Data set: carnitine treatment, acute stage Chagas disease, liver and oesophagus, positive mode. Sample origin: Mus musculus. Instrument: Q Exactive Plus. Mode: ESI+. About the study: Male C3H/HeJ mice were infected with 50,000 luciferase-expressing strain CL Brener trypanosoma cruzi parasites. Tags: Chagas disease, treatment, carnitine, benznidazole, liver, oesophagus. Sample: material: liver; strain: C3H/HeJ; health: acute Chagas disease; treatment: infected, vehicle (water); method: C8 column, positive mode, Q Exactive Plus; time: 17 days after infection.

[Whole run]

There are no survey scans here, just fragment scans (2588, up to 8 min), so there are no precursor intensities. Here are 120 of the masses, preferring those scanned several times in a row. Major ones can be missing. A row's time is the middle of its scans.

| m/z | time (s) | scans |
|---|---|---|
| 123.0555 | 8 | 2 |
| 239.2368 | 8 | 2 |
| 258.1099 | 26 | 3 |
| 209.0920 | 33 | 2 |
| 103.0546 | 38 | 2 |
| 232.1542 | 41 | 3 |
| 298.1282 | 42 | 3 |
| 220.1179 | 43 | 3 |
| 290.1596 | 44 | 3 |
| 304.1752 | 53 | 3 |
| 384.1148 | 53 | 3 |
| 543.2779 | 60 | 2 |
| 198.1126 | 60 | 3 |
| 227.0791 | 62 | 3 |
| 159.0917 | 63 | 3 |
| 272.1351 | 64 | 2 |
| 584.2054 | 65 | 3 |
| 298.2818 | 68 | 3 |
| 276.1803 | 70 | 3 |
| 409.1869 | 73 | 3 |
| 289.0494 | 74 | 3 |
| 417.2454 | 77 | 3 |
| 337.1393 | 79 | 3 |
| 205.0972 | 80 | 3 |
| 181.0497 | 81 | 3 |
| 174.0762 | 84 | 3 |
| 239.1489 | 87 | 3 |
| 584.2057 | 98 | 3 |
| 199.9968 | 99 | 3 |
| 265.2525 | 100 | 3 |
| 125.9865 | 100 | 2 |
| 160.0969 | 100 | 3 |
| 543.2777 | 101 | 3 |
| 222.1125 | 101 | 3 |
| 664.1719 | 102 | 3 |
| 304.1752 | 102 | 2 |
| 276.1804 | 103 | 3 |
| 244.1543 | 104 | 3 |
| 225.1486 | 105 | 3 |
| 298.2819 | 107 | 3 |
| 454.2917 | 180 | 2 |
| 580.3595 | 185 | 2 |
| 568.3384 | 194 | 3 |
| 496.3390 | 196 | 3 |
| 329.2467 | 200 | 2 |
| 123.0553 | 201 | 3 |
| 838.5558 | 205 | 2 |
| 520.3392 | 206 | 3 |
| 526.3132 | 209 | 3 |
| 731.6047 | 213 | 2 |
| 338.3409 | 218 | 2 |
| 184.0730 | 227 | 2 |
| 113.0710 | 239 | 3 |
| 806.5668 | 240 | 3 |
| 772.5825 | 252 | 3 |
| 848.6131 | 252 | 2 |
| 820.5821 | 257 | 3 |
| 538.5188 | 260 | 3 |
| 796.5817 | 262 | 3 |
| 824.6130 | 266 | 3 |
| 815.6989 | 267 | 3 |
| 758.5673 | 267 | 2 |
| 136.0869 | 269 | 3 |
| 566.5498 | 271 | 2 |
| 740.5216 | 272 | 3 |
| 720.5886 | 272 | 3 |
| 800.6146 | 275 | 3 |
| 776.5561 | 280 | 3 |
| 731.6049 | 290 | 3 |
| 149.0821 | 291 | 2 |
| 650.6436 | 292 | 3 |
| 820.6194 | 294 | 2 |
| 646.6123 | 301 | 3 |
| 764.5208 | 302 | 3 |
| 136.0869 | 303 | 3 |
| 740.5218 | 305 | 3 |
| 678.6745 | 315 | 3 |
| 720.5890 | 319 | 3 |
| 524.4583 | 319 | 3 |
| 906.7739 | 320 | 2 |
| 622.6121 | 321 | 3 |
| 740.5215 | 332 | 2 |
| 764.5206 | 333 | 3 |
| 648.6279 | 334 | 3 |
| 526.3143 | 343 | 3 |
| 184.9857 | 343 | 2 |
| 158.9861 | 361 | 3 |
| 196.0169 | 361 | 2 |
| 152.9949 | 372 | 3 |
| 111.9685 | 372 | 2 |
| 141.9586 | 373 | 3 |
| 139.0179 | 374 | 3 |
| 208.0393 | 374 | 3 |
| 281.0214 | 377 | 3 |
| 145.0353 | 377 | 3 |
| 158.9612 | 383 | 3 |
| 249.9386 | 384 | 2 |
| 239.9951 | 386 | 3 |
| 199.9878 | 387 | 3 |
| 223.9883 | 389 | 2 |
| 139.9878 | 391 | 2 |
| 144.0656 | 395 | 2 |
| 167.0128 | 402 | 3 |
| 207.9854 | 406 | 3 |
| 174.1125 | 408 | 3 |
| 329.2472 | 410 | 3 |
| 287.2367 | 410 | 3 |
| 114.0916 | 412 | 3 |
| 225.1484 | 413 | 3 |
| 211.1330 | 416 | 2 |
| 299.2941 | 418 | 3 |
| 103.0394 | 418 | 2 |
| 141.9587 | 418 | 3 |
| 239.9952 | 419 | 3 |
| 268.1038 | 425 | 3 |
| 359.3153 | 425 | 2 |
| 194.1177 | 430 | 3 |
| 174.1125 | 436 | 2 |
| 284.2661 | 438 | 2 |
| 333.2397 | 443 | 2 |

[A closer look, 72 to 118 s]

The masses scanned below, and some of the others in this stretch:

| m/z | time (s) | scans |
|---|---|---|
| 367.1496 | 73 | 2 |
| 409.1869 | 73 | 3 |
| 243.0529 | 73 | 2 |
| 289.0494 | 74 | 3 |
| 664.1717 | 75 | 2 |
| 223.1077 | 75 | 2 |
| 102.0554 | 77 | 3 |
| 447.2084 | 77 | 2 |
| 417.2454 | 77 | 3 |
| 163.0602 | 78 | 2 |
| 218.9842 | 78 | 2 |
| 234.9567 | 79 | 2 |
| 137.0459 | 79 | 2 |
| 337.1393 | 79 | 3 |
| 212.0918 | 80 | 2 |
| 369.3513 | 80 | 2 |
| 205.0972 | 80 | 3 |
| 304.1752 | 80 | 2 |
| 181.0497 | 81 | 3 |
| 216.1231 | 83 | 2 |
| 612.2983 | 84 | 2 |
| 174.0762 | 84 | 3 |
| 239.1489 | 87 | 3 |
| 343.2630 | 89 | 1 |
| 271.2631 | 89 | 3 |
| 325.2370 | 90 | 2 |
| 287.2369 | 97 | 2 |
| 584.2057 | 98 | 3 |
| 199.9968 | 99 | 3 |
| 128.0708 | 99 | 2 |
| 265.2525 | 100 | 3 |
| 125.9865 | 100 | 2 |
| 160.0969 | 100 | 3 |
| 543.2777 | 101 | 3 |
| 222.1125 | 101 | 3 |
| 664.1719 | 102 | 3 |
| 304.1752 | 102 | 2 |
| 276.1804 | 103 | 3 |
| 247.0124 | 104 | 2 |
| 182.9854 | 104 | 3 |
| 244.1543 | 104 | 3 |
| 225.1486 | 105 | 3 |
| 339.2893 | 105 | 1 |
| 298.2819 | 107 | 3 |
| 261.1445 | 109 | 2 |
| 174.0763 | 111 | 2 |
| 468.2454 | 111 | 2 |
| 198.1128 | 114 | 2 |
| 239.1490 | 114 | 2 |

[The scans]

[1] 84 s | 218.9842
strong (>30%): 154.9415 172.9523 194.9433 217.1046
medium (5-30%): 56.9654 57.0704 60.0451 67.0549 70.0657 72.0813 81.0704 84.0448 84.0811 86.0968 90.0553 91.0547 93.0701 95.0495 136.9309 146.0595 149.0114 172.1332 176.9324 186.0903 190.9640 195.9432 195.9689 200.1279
Reads as inorganic or metal-containing ion. A better scan would help confirm this. Confidence 0.78.

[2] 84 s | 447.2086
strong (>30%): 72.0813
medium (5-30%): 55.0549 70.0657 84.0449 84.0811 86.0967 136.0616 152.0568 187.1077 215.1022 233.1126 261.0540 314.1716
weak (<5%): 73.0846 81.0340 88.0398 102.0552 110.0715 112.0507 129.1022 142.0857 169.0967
Likely formula C18H30N4O9 ([M+H]+, ion C18H31N4O9+). A better scan would help confirm this. Confidence 0.88.
Annotated peaks: 314.1716 = C14H24N3O5+; 233.1126 = C9H17N2O5+; 215.1022 = C9H15N2O4+; 187.1077 = C8H15N2O3+; 169.0967 = C8H13N2O2+; 136.0616 = C4H10NO4+; 129.1022 = C6H13N2O+; 112.0507 = C4H6N3O+; 110.0715 = C5H8N3+; 86.0967 = C5H12N+; 84.0811 = C5H10N+; 84.0449 = C4H6NO+; 81.0340 = C5H5O+; 72.0813 = C4H10N+; 70.0657 = C4H8N+; 55.0549 = C4H7+

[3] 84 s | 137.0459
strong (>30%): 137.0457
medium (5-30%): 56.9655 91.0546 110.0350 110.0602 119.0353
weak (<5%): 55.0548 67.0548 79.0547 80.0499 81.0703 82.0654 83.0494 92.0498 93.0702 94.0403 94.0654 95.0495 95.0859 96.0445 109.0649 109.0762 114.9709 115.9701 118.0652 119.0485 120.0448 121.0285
Likely formula C5H4N4O ([M+H]+, ion C5H5N4O+).

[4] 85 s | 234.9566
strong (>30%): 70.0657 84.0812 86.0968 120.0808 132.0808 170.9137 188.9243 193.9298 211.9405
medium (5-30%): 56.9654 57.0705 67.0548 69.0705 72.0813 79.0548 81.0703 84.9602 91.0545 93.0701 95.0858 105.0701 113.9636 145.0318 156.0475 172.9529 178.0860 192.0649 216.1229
Likely iron adduct ion: FeC5H8N2O3Cl+. A better scan would help confirm this. Confidence 0.77.

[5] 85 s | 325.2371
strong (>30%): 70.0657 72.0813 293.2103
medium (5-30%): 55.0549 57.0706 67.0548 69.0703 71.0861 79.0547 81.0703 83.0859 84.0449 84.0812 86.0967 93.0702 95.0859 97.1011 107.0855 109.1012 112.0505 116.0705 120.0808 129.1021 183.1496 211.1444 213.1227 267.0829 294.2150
Fragments with one fitting formula: 120.0808 C8H10N+, 116.0705 C5H10NO2+, 112.0505 C4H6N3O+, 109.1012 C8H13+, 107.0855 C8H11+, 97.1011 C7H13+, 95.0859 C7H11+, 93.0702 C7H9+, 86.0967 C5H12N+, 84.0812 C5H10N+, 84.0449 C4H6NO+, 83.0859 C6H11+, 81.0703 C6H9+, 79.0547 C6H7+, 72.0813 C4H10N+, 71.0861 C5H11+, 70.0657 C4H8N+, 69.0703 C5H9+, 67.0548 C5H7+, 57.0706 C4H9+, 55.0549 C4H7+. Possible markers: 86.0967 (leucine or isoleucine immonium), 84.0812 (lysine or pipecolate immonium), 70.0657 (proline immonium). Formula: undetermined. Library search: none.

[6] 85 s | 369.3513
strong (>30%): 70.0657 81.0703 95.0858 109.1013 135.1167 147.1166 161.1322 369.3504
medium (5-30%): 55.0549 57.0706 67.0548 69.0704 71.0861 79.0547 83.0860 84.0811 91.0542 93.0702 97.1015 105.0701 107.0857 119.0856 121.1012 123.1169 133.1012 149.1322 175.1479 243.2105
Fragments with one fitting formula: 161.1322 C12H17+, 149.1322 C11H17+, 147.1166 C11H15+, 135.1167 C10H15+, 133.1012 C10H13+, 123.1169 C9H15+, 121.1012 C9H13+, 119.0856 C9H11+, 109.1013 C8H13+, 107.0857 C8H11+, 105.0701 C8H9+, 97.1015 C7H13+, 95.0858 C7H11+, 93.0702 C7H9+, 91.0542 C7H7+, 84.0811 C5H10N+, 83.0860 C6H11+, 81.0703 C6H9+, 79.0547 C6H7+, 71.0861 C5H11+, 70.0657 C4H8N+, 69.0704 C5H9+, 67.0548 C5H7+, 57.0706 C4H9+, 55.0549 C4H7+. Possible markers: 91.0542 (benzyl or tropylium), 84.0811 (lysine or pipecolate immonium), 70.0657 (proline immonium). Formula: undetermined. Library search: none.

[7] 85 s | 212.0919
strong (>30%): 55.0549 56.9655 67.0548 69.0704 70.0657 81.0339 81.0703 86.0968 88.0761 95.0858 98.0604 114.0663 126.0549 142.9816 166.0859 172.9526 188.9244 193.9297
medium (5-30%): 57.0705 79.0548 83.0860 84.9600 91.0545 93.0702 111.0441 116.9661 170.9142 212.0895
Best ion formula, uncertain: C10H14NO4+. A better scan would help confirm this. Confidence 0.84.
Annotated peaks: 166.0859 = C9H12NO2+ (CH2O2 lost); 126.0549 = C6H8NO2+ (C4H6O2 lost); 111.0441 = C6H7O2+; 98.0604 = C5H8NO+; 95.0858 = C7H11+; 93.0702 = C7H9+; 91.0545 = C7H7+; 88.0761 = C4H10NO+; 83.0860 = C6H11+; 81.0703 = C6H9+; 81.0339 = C5H5O+; 79.0548 = C6H7+; 70.0657 = C4H8N+; 69.0704 = C5H9+; 67.0548 = C5H7+; 57.0705 = C4H9+; 55.0549 = C4H7+

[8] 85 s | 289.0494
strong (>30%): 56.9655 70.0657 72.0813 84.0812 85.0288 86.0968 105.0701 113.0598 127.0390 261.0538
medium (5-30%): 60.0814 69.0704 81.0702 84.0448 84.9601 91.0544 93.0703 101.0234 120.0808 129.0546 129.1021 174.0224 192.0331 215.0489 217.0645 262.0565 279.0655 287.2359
Losses from the precursor: C2H2O3 to 215.0489. Fragments with one fitting formula: 120.0808 C8H10N+, 105.0701 C8H9+, 101.0234 C4H5O3+, 93.0703 C7H9+, 91.0544 C7H7+, 86.0968 C5H12N+, 85.0288 C4H5O2+, 84.0812 C5H10N+, 84.0448 C4H6NO+, 81.0702 C6H9+, 72.0813 C4H10N+, 70.0657 C4H8N+, 69.0704 C5H9+, 60.0814 C3H10N+. Possible markers: 120.0808 (phenylalanine immonium), 86.0968 (leucine or isoleucine immonium), 85.0288 (the acylcarnitine marker). Candidate ion formulas, none certain: C10H13N2O6S+, score 0.46. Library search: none.

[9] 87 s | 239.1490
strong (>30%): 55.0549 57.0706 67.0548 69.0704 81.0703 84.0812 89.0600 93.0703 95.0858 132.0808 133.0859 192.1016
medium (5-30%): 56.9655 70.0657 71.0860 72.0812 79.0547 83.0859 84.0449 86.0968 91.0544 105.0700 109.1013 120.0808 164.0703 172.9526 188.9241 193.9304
Fragments with one fitting formula: 132.0808 C9H10N+, 120.0808 C8H10N+, 89.0600 C4H9O2+, 86.0968 C5H12N+, 84.0812 C5H10N+, 84.0449 C4H6NO+, 72.0812 C4H10N+, 71.0860 C5H11+, 70.0657 C4H8N+, 67.0548 C5H7+, 57.0706 C4H9+, 55.0549 C4H7+. Possible markers: 120.0808 (phenylalanine immonium), 89.0600 (polyethylene glycol unit), 86.0968 (leucine or isoleucine immonium). Formula: undetermined. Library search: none.

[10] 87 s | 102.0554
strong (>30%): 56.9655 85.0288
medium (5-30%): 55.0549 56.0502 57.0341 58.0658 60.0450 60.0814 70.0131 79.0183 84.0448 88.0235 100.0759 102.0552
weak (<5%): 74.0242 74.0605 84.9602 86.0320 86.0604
Likely formula C4H7NO2 ([M+H]+, ion C4H8NO2+). Confidence 0.72.
Ranked candidates for C4H7NO2 [M+H]+: Acetoacetamide, CC(=O)CC(N)=O 0.24; something else 0.76
Annotated peaks: 102.0552 = precursor; 85.0288 = C4H5O2+ (NH3 lost); 84.0448 = C4H6NO+ (H2O lost); 60.0450 = C2H6NO+ (C2H2O lost); 58.0658 = C3H8N+ (CO2 lost); 57.0341 = C3H5O+ (CH3NO lost); 56.0502 = C3H6N+ (CH2O2 lost)

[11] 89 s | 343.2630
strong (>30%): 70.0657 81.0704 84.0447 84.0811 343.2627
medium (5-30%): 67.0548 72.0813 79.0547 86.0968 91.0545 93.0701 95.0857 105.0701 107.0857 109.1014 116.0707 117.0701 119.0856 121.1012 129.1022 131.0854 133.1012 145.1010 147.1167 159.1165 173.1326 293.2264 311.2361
Fragments with one fitting formula: 173.1326 C13H17+, 159.1165 C12H15+, 147.1167 C11H15+, 145.1010 C11H13+, 133.1012 C10H13+, 131.0854 C10H11+, 121.1012 C9H13+, 119.0856 C9H11+, 117.0701 C9H9+, 116.0707 C5H10NO2+, 109.1014 C8H13+, 107.0857 C8H11+, 105.0701 C8H9+, 95.0857 C7H11+, 93.0701 C7H9+, 91.0545 C7H7+, 86.0968 C5H12N+, 84.0811 C5H10N+, 84.0447 C4H6NO+, 81.0704 C6H9+, 79.0547 C6H7+, 72.0813 C4H10N+, 70.0657 C4H8N+, 67.0548 C5H7+. Possible markers: 91.0545 (benzyl or tropylium), 86.0968 (leucine or isoleucine immonium), 84.0811 (lysine or pipecolate immonium). Formula: undetermined. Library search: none.

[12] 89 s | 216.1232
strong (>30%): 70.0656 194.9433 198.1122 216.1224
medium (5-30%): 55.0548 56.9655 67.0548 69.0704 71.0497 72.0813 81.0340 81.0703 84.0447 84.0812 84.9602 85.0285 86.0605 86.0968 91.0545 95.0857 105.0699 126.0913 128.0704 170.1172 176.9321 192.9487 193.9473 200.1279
Best ion formula, uncertain: C10H18NO4+. Confidence 0.76.
Annotated peaks: 216.1224 = precursor; 198.1122 = C10H16NO3+ (H2O lost); 170.1172 = C9H16NO2+ (CH2O2 lost); 128.0704 = C6H10NO2+ (C4H8O2 lost); 126.0913 = C7H12NO+ (C3H6O3 lost); 105.0699 = C8H9+; 95.0857 = C7H11+; 91.0545 = C7H7+; 86.0968 = C5H12N+; 86.0605 = C4H8NO+; 85.0285 = C4H5O2+; 84.0812 = C5H10N+; 84.0447 = C4H6NO+; 81.0703 = C6H9+; 81.0340 = C5H5O+; 72.0813 = C4H10N+; 71.0497 = C4H7O+; 70.0656 = C4H8N+; 69.0704 = C5H9+; 67.0548 = C5H7+; 55.0548 = C4H7+

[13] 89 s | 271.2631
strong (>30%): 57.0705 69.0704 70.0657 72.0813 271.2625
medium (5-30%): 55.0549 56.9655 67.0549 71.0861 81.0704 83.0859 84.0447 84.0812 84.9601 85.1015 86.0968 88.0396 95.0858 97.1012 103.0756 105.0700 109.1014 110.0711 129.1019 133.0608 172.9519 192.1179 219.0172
Fragments with one fitting formula: 103.0756 C5H11O2+, 97.1012 C7H13+, 85.1015 C6H13+, 83.0859 C6H11+, 71.0861 C5H11+, 70.0657 C4H8N+, 69.0704 C5H9+, 67.0549 C5H7+, 57.0705 C4H9+, 55.0549 C4H7+. Possible markers: 70.0657 (proline immonium). Formula: undetermined. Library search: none.

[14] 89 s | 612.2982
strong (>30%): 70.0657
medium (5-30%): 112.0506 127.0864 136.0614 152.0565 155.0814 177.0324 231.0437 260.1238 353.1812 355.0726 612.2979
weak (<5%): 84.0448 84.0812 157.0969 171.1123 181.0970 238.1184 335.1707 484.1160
Best ion formula, uncertain: C26H42N7O10+. Confidence 0.69.
Annotated peaks: 612.2979 = precursor; 260.1238 = C10H18N3O5+; 171.1123 = C8H15N2O2+; 157.0969 = C7H13N2O2+; 155.0814 = C7H11N2O2+; 127.0864 = C6H11N2O+; 112.0506 = C4H6N3O+; 84.0448 = C4H6NO+; 70.0657 = C4H8N+

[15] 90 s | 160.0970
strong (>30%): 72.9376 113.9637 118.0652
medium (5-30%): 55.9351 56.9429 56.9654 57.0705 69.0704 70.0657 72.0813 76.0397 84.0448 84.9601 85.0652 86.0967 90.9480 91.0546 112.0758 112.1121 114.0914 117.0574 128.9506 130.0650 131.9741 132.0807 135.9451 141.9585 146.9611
Likely formula C7H13NO3 ([M+H]+, ion C7H14NO3+). Some main peaks are unassigned, so the spectrum may be mixed.

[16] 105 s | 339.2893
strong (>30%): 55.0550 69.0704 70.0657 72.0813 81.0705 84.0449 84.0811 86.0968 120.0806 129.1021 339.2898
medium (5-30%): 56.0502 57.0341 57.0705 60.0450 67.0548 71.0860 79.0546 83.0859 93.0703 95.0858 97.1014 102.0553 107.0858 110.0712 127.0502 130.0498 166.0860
Fragments with one fitting formula: 130.0498 C5H8NO3+, 127.0502 C5H7N2O2+, 120.0806 C8H10N+, 110.0712 C5H8N3+, 107.0858 C8H11+, 102.0553 C4H8NO2+, 97.1014 C7H13+, 95.0858 C7H11+, 93.0703 C7H9+, 86.0968 C5H12N+, 84.0811 C5H10N+, 84.0449 C4H6NO+, 83.0859 C6H11+, 81.0705 C6H9+, 79.0546 C6H7+, 72.0813 C4H10N+, 71.0860 C5H11+, 70.0657 C4H8N+, 69.0704 C5H9+, 67.0548 C5H7+, 60.0450 C2H6NO+, 57.0705 C4H9+, 57.0341 C3H5O+, 56.0502 C3H6N+, 55.0550 C4H7+. Possible markers: 120.0806 (phenylalanine immonium), 110.0712 (histidine immonium), 86.0968 (leucine or isoleucine immonium). Formula: undetermined. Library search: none.

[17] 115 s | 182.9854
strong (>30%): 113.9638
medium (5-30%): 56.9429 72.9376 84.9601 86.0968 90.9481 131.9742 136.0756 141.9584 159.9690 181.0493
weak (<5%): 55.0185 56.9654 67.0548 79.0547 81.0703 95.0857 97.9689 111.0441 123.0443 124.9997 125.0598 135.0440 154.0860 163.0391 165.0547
Likely iron adduct ion: FeC5H7N2O2+. Confidence 0.76.

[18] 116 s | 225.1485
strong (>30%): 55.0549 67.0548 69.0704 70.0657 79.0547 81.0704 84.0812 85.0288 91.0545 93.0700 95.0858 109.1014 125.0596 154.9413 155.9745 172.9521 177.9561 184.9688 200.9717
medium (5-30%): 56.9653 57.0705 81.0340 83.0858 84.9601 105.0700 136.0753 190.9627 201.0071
Fragments with one fitting formula: 109.1014 C8H13+, 105.0700 C8H9+, 95.0858 C7H11+, 93.0700 C7H9+, 91.0545 C7H7+, 85.0288 C4H5O2+, 83.0858 C6H11+, 81.0704 C6H9+, 81.0340 C5H5O+, 79.0547 C6H7+, 69.0704 C5H9+, 67.0548 C5H7+, 57.0705 C4H9+, 55.0549 C4H7+. Possible markers: 91.0545 (benzyl or tropylium). Formula: undetermined. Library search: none.

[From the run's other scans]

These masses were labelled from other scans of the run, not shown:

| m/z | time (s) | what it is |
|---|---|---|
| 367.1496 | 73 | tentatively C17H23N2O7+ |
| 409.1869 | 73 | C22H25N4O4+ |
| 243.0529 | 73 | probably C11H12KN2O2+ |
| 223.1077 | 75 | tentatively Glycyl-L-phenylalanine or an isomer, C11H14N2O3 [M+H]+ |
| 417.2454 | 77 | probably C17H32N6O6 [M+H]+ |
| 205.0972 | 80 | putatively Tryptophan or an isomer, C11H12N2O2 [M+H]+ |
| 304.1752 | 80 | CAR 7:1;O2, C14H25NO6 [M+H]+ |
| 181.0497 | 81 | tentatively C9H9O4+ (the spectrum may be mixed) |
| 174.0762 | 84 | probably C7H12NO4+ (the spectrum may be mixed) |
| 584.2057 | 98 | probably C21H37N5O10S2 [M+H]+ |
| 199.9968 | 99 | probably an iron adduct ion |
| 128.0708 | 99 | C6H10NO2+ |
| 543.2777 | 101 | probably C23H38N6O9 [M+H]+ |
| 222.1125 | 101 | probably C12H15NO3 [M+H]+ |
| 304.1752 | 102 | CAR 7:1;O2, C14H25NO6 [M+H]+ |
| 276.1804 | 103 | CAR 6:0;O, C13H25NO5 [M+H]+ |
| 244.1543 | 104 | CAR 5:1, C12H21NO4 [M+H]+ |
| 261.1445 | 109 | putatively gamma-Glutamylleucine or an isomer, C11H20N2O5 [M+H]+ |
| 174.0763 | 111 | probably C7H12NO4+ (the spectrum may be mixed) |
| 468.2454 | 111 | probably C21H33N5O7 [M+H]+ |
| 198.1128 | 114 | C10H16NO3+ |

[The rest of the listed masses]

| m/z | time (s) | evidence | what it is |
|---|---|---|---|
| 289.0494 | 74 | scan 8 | unlabelled |
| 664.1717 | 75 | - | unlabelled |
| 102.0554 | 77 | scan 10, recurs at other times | probably C4H7NO2 [M+H]+ (perhaps background, or a peak's tail) |
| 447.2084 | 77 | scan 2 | probably C18H30N4O9 [M+H]+ |
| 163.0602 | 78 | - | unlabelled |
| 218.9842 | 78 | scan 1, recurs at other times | probably an inorganic or metal-containing ion (perhaps background, or a peak's tail) |
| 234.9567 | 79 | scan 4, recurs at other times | probably an iron adduct ion (perhaps background, or a peak's tail) |
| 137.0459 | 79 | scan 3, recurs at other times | probably C5H4N4O [M+H]+ (perhaps background, or a peak's tail) |
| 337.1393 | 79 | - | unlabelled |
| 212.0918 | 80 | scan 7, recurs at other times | tentatively C10H14NO4+ (perhaps background, or a peak's tail) |
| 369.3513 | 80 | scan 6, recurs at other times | unlabelled (perhaps background, or a peak's tail) |
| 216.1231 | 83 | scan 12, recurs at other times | tentatively C10H18NO4+ (perhaps background, or a peak's tail) |
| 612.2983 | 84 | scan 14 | tentatively C26H42N7O10+ |
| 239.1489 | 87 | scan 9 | unlabelled |
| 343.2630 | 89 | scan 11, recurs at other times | unlabelled (perhaps background, or a peak's tail) |
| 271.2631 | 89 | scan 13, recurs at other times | unlabelled (perhaps background, or a peak's tail) |
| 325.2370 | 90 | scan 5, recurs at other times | unlabelled (perhaps background, or a peak's tail) |
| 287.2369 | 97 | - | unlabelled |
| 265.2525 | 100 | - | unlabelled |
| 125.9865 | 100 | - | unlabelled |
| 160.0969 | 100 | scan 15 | probably C7H13NO3 [M+H]+ (the spectrum may be mixed) |
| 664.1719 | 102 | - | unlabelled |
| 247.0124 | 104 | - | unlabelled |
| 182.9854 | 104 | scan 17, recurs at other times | probably an iron adduct ion (perhaps background, or a peak's tail) |
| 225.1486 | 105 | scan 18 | unlabelled |
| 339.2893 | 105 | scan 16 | unlabelled |
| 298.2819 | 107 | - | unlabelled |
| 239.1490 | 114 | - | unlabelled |